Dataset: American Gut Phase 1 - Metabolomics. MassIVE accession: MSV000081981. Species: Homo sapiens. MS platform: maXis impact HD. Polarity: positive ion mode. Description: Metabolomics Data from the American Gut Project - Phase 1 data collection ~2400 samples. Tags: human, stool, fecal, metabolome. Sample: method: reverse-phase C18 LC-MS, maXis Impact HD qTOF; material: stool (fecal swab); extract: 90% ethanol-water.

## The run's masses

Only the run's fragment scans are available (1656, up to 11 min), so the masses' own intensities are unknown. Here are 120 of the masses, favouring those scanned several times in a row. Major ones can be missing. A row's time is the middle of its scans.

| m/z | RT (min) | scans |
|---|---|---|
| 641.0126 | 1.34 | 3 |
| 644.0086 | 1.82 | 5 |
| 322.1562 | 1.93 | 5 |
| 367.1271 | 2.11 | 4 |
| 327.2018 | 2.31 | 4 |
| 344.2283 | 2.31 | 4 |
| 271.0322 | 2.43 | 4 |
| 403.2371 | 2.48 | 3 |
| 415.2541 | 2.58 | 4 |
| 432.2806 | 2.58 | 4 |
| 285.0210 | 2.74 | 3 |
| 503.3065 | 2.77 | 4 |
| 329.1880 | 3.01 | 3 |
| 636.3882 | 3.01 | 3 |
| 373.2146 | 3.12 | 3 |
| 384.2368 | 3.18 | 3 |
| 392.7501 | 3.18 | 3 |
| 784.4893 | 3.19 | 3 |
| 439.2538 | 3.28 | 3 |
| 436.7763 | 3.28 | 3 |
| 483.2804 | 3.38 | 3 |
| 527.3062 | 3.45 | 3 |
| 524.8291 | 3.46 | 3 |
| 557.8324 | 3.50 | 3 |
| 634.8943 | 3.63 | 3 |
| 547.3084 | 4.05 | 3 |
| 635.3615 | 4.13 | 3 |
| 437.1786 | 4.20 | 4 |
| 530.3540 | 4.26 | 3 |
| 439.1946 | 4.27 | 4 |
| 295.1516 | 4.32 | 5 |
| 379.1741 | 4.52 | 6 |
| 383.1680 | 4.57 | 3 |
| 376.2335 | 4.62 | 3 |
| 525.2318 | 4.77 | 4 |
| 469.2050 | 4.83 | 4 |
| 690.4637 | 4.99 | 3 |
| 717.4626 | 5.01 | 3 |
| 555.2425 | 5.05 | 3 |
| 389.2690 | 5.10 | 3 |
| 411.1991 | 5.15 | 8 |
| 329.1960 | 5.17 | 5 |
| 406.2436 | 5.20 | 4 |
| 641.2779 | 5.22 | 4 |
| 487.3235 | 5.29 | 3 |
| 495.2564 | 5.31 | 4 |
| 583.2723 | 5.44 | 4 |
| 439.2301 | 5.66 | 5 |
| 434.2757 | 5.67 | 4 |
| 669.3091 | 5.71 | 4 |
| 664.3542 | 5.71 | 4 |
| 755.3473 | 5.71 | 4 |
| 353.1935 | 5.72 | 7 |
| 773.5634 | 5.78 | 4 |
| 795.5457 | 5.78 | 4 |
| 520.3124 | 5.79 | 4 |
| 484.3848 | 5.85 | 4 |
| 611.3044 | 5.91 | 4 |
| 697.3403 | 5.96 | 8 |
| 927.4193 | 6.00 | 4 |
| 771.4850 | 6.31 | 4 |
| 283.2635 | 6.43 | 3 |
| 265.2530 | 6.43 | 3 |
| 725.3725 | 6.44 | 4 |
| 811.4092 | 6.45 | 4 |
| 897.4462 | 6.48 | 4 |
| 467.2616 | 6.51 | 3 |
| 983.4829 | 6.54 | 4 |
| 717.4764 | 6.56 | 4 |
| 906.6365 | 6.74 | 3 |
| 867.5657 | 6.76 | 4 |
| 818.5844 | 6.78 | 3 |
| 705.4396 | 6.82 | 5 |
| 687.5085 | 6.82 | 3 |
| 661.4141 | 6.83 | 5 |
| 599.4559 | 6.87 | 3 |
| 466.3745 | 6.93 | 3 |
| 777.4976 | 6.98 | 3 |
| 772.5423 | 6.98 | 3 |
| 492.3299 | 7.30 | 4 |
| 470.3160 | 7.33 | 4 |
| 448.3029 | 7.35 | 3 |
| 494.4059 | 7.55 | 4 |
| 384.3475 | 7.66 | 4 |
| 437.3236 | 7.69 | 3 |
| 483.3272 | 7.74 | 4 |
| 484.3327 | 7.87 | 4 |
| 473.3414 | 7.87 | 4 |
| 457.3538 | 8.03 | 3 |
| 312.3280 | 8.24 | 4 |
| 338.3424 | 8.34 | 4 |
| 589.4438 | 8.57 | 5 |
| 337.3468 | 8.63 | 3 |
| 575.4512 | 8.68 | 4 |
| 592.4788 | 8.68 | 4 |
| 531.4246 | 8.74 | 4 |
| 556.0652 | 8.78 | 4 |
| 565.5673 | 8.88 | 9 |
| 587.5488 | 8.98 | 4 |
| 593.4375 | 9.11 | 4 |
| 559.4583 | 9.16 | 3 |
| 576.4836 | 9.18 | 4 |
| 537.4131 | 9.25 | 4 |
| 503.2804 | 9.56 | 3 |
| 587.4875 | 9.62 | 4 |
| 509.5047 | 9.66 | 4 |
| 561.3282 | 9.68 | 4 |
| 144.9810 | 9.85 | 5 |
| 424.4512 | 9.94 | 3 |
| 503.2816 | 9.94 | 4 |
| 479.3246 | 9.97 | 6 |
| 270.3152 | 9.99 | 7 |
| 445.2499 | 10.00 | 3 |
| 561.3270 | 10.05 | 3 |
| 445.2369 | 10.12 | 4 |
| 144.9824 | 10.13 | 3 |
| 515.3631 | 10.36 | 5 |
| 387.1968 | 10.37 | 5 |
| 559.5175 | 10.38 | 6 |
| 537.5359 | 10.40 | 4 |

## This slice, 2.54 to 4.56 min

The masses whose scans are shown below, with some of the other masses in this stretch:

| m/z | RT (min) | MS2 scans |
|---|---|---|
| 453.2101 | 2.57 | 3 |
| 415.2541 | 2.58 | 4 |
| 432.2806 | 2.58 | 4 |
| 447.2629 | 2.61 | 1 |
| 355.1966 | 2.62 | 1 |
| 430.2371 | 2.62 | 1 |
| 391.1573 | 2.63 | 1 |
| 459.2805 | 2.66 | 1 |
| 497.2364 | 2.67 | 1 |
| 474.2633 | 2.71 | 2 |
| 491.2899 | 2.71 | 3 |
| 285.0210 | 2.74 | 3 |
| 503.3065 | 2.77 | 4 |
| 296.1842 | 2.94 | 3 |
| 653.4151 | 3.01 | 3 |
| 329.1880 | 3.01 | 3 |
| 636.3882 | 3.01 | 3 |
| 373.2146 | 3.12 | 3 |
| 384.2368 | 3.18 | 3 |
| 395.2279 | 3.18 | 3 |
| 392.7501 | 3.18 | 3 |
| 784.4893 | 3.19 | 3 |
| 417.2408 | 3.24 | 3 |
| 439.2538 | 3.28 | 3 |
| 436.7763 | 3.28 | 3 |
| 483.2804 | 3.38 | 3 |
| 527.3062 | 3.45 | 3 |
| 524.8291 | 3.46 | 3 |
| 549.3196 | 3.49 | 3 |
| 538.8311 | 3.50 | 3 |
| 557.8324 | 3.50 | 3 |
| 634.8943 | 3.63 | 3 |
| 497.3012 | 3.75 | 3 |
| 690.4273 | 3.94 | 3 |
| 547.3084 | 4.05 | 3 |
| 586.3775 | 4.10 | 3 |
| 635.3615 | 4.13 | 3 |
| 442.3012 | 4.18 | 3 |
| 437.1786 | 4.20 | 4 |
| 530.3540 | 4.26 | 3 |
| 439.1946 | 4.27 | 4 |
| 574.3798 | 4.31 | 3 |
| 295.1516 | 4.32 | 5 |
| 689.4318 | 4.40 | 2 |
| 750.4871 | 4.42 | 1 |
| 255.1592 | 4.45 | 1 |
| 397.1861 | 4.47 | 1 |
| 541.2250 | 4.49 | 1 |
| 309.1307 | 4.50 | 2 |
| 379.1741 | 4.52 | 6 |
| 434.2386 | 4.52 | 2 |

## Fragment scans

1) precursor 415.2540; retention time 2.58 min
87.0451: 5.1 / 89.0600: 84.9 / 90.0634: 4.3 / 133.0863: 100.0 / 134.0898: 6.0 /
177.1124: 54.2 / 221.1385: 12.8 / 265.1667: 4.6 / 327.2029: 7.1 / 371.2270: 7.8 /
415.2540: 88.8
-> [M+H]+, C18H38O10, OCCOCCOCCOCCOCCOCCOCCOCCOCCO, Nonaethylene glycol [level 2] Stereochemistry is not determined. Belongs to Organic oxygen compounds > Organooxygen compounds.
Annotated peaks: 89.0600 = C4H9O2+ (*CCOCCO); 221.1385 = C10H21O5+ (*CCOCCOCCOCCOCCO); 371.2270 = C16H35O9+ (C2H4O lost); 415.2540 = C18H39O10+ (precursor)

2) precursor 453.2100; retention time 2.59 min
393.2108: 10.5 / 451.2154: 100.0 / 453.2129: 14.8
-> Comes out with scan 1, and together they fit one molecule, C18H38O10, as [M+H]+ there and [M+K]+ here. That would make the ion C18H38KO10+.

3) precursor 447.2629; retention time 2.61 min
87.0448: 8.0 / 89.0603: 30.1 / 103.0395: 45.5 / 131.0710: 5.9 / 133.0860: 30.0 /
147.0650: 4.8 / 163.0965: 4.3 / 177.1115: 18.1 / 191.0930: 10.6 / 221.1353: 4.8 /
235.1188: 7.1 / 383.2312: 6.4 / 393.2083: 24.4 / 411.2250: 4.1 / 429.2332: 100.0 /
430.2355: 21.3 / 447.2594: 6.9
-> By mass alone: 131.0710 C6H11O3+, 103.0395 C4H7O3+, 89.0603 C4H9O2+, 87.0448 C4H7O2+. Possible markers: 89.0603 (polyethylene glycol unit). Formula: undetermined. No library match.

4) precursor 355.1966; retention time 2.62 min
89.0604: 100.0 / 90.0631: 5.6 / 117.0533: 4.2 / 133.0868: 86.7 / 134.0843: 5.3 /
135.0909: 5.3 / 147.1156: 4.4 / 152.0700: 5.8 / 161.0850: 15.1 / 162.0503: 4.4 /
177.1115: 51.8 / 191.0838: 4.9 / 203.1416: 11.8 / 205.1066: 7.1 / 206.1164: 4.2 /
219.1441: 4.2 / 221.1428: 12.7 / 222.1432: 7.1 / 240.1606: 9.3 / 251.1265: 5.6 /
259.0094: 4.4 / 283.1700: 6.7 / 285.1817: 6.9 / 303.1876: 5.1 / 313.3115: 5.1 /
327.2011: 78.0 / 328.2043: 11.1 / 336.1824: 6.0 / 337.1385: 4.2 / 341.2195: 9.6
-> Likely formula C15H30O9 ([M+H]+, ion C15H31O9+). A better scan would help confirm this. (p = 0.70).
Ranked candidates for C15H30O9 [M+H]+: O=C(O)CCOCCOCCOCCOCCOCCOCCO, p=0.24; COC(=O)COCCOCCOCCOCCOCCOCCO, p=0.08; COCC(=O)OCCOCCOCCOCCOCCOCCO, p=0.04; not listed, p=0.64
Annotated peaks: 89.0604 = C4H9O2+; 147.1156 = C11H15+; 203.1416 = C14H19O+; 205.1066 = C9H17O5+; 251.1265 = C14H19O4+; 327.2011 = C14H31O8+ (CO lost)

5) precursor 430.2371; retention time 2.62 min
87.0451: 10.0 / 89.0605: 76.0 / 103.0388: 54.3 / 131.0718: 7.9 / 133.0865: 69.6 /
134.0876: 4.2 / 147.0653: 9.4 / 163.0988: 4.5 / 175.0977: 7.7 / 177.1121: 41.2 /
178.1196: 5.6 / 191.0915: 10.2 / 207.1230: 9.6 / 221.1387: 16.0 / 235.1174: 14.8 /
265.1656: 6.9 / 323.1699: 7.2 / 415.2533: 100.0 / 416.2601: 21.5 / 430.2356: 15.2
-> By mass alone: 103.0388 C4H7O3+, 89.0605 C4H9O2+. Possible markers: 89.0605 (polyethylene glycol unit). Formula: undetermined. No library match.

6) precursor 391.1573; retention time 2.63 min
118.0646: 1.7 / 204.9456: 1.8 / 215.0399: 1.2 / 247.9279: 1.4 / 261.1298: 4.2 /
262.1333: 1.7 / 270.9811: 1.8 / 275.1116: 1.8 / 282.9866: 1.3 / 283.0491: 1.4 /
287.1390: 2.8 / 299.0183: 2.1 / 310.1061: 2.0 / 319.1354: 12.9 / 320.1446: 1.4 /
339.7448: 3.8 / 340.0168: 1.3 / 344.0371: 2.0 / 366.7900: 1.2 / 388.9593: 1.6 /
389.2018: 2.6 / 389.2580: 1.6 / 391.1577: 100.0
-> Best ion formula, uncertain: C22H20FN4O2+. A better scan would help confirm this.

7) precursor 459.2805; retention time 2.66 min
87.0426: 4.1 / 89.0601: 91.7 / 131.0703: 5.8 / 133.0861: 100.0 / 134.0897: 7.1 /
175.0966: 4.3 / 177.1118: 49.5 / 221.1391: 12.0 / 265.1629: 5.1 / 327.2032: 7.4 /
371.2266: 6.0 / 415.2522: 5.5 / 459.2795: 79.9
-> [M+H]+ of decaethylene glycol (C20H42O11); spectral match. OCCOCCOCCOCCOCCOCCOCCOCCOCCOCCO No standard was run, so an isomer is possible. Class: Organic oxygen compounds > Organooxygen compounds.
Annotated peaks: 89.0601 = C4H9O2+ (*CCOCCO); 131.0703 = C6H11O3+; 175.0966 = C8H15O4+; 221.1391 = C10H21O5+ (*CCOCCOCCOCCOCCO); 265.1629 = C12H25O6+ (*CCOCCOCCOCCOCCOCCO); 371.2266 = C16H35O9+ (*OCCOCCOCCOCCOCCOCCOCCOCCO); 415.2522 = C18H39O10+ (C2H4O lost); 459.2795 = C20H43O11+ (precursor)

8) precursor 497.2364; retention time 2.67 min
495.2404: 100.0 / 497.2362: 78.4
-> Comes out with scan 7, and together they fit one molecule, C20H42O11, as [M+H]+ there and [M+K]+ here. That would make the ion C20H42KO11+.

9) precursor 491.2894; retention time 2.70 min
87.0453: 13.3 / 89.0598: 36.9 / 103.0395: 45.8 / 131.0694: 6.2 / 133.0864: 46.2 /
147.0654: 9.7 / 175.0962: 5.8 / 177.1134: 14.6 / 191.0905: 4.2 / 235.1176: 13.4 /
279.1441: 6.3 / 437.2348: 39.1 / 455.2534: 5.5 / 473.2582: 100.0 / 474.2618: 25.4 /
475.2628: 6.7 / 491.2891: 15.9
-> Best ion formula, uncertain: C28H44O5P+. The call may need more than this one scan.

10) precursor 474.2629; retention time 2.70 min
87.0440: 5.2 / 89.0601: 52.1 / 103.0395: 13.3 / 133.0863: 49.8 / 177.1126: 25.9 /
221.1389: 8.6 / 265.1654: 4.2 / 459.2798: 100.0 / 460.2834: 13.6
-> By mass alone: 103.0395 C4H7O3+, 89.0601 C4H9O2+, 87.0440 C4H7O2+. Possible markers: 89.0601 (polyethylene glycol unit). Formula: undetermined. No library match.

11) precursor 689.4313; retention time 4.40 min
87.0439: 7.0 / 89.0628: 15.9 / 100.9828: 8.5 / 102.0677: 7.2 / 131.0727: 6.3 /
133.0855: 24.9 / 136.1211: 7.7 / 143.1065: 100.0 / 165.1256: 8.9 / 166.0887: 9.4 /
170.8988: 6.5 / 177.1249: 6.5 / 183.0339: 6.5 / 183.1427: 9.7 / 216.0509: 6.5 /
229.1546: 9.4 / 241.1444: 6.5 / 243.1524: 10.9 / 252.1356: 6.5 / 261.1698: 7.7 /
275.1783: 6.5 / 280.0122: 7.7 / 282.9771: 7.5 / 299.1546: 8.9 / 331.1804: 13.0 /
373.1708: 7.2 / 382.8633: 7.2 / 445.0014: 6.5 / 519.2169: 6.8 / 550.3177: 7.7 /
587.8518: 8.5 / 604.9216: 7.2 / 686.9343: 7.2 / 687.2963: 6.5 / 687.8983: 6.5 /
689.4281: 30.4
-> Best ion formula, uncertain: C32H65O15+. This ion alone may not settle the call. (p = 0.71).
Annotated peaks: 87.0439 = C4H7O2+; 143.1065 = C8H15O2+; 241.1444 = C13H21O4+; 261.1698 = C13H25O5+; 275.1783 = C21H23+; 373.1708 = C14H29O11+; 689.4281 = C32H65O15+ (precursor)

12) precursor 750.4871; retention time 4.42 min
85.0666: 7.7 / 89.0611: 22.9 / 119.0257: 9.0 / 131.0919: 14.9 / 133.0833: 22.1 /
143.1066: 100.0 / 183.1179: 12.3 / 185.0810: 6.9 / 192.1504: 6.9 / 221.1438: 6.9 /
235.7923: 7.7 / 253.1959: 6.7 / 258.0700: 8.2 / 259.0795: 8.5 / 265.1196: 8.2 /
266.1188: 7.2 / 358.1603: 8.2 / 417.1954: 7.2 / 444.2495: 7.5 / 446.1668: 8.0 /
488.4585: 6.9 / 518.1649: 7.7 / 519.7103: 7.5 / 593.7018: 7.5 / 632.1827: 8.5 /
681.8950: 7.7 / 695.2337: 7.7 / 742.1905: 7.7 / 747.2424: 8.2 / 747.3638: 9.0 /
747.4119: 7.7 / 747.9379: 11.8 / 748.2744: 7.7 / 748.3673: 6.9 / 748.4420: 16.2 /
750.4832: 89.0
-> Best ion formula, uncertain: C34H72NO16+. A better scan would help confirm this.

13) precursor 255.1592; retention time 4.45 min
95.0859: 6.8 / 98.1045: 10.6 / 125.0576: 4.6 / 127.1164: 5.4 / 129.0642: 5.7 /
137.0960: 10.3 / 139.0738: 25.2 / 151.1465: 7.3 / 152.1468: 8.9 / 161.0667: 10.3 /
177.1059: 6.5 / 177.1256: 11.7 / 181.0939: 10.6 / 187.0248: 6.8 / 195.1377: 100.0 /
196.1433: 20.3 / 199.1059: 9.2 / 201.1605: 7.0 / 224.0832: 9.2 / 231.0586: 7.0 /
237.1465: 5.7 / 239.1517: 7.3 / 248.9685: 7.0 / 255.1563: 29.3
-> Best ion formula, uncertain: C14H23O4+. (p = 0.70).
Annotated peaks: 95.0859 = C7H11+; 137.0960 = C9H13O+; 195.1377 = C12H19O2+ (C2H4O2 lost); 255.1563 = C14H23O4+ (precursor)

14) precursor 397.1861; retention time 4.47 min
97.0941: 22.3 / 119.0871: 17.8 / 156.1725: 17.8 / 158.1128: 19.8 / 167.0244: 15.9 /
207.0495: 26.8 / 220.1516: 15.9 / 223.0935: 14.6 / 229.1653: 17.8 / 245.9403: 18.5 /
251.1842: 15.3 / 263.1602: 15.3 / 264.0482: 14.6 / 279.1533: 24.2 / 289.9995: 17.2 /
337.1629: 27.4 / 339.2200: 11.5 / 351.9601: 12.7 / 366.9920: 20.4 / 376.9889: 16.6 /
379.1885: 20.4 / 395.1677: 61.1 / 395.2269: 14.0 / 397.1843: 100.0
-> Best ion formula, uncertain: C20H29O8+. This ion alone may not settle the call.

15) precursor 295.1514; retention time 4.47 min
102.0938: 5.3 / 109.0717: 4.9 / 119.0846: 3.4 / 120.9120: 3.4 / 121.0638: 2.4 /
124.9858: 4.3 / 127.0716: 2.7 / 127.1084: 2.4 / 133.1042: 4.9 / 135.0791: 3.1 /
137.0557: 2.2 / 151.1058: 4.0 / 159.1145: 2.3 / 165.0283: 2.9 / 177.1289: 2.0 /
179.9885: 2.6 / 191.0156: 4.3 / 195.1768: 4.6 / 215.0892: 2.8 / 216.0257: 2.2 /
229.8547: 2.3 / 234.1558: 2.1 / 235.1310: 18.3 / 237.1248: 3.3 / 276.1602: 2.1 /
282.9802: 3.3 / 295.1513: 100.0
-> Best ion formula, uncertain: C14H24NaO5+.

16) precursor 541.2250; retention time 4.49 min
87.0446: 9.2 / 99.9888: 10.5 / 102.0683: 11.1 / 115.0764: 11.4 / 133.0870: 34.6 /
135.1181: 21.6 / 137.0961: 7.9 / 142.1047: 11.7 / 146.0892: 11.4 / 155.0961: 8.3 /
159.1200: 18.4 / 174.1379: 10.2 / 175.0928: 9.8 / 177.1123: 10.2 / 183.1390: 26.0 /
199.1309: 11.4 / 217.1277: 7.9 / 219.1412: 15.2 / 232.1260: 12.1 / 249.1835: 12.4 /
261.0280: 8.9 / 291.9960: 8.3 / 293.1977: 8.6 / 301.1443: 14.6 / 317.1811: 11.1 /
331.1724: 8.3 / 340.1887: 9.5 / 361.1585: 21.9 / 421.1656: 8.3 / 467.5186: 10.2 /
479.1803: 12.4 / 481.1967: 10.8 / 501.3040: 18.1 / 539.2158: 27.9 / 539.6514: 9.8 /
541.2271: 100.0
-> By mass alone: 137.0961 C9H13O+, 87.0446 C4H7O2+. Formula: undetermined. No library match.

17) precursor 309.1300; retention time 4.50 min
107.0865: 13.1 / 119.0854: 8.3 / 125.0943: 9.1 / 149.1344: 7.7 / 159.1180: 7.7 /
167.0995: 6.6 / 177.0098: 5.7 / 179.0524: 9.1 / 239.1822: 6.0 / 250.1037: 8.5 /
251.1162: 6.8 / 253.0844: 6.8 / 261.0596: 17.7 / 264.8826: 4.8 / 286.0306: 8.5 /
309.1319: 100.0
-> Best ion formula, uncertain: C14H22NaO6+. A better scan would help confirm this.

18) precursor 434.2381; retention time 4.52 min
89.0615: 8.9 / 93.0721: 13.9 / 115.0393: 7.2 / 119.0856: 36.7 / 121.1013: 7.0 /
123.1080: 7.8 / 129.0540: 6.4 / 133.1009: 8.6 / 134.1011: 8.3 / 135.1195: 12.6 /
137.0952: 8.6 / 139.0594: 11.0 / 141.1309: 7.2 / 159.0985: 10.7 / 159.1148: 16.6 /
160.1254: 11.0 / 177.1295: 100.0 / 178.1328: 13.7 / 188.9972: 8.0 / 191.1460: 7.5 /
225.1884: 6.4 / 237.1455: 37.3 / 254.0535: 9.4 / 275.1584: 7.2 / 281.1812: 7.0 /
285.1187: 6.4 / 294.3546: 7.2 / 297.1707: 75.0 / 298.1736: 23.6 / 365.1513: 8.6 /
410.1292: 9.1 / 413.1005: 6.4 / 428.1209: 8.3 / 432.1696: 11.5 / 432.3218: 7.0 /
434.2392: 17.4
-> Ion formula C20H36NO9+; adduct and structure open. A better scan would help confirm this. Much of the strong signal is not assigned to this ion.

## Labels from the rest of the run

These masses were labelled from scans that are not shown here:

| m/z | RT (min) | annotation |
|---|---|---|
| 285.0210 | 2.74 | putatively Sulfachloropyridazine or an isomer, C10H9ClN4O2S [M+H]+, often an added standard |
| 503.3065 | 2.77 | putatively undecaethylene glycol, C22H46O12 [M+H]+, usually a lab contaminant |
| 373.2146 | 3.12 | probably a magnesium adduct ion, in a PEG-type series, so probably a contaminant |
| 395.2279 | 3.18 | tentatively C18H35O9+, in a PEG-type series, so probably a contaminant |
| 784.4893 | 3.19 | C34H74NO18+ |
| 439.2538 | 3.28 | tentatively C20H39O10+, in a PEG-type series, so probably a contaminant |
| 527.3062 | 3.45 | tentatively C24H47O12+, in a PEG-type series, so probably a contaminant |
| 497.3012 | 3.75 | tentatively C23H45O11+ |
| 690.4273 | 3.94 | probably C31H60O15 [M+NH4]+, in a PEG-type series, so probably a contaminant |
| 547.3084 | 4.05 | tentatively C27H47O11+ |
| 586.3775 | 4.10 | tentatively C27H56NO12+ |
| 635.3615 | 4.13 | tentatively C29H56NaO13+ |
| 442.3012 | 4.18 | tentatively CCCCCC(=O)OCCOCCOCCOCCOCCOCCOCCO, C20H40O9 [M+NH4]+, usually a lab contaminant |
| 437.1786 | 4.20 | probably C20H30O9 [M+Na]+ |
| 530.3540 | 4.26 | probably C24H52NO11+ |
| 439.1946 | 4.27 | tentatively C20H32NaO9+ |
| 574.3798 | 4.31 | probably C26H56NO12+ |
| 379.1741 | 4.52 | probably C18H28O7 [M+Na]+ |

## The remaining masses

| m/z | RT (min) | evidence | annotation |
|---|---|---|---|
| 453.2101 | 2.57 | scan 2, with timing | probably [M+K]+ of the molecule that gives 415.2541 (putatively Nonaethylene glycol), usually a lab contaminant |
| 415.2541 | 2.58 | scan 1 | putatively Nonaethylene glycol, C18H38O10 [M+H]+, usually a lab contaminant |
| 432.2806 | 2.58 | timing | probably [M+NH4]+ of the molecule that gives 415.2541 (putatively Nonaethylene glycol), usually a lab contaminant |
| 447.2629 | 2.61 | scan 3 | unknown |
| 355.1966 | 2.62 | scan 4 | probably C15H30O9 [M+H]+ |
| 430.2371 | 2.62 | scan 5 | unknown |
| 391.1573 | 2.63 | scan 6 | tentatively C22H20FN4O2+ |
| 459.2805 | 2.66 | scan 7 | putatively decaethylene glycol, C20H42O11 [M+H]+, usually a lab contaminant |
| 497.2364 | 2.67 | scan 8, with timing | probably [M+K]+ of the molecule that gives 459.2805 (putatively decaethylene glycol), usually a lab contaminant |
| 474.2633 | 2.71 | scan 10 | unknown |
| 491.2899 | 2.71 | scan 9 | tentatively C28H44O5P+ |
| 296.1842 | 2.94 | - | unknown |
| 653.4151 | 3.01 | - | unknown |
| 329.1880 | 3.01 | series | probably a PEG-type polymer or detergent, one of a series with steps of C2H4O |
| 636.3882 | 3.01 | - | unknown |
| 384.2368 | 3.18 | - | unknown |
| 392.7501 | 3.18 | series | probably a PEG-type polymer or detergent, one of a series with steps of C2H4O |
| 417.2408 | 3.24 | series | probably a PEG-type polymer or detergent, one of a series with steps of C2H4O |
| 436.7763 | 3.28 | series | probably a PEG-type polymer or detergent, one of a series with steps of C2H4O |
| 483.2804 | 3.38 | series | probably a PEG-type polymer or detergent, one of a series with steps of C2H4O |
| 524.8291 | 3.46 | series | probably a PEG-type polymer or detergent, one of a series with steps of C2H4O |
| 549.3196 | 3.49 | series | probably a PEG-type polymer or detergent, one of a series with steps of C2H4O |
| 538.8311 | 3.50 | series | probably a PEG-type polymer or detergent, one of a series with steps of C2H4O |
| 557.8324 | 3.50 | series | probably a PEG-type polymer or detergent, one of a series with steps of C2H4O |
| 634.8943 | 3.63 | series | probably a PEG-type polymer or detergent, one of a series with steps of C2H4O |
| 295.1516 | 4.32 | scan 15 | tentatively C14H24NaO5+ |
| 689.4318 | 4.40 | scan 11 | tentatively C32H65O15+, in a PEG-type series, so probably a contaminant |
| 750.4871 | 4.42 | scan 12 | tentatively C34H72NO16+ |
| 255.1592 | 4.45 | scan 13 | tentatively C14H23O4+ |
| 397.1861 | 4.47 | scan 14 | tentatively C20H29O8+ |
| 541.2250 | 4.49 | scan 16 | unknown |
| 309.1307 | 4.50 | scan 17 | tentatively C14H22NaO6+ |
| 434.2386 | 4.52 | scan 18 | probably C20H36NO9+ (the spectrum may be mixed) |

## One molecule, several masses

- At 2.58 min, 3 masses probably come from one molecule, putatively Nonaethylene glycol (C18H38O10), usually a lab contaminant: 415.2541 [M+H]+, 432.2806 [M+NH4]+ and 453.2101 [M+K]+.
- At 2.66 min, 2 masses probably come from one molecule, putatively decaethylene glycol (C20H42O11), usually a lab contaminant: 459.2805 [M+H]+ and 497.2364 [M+K]+.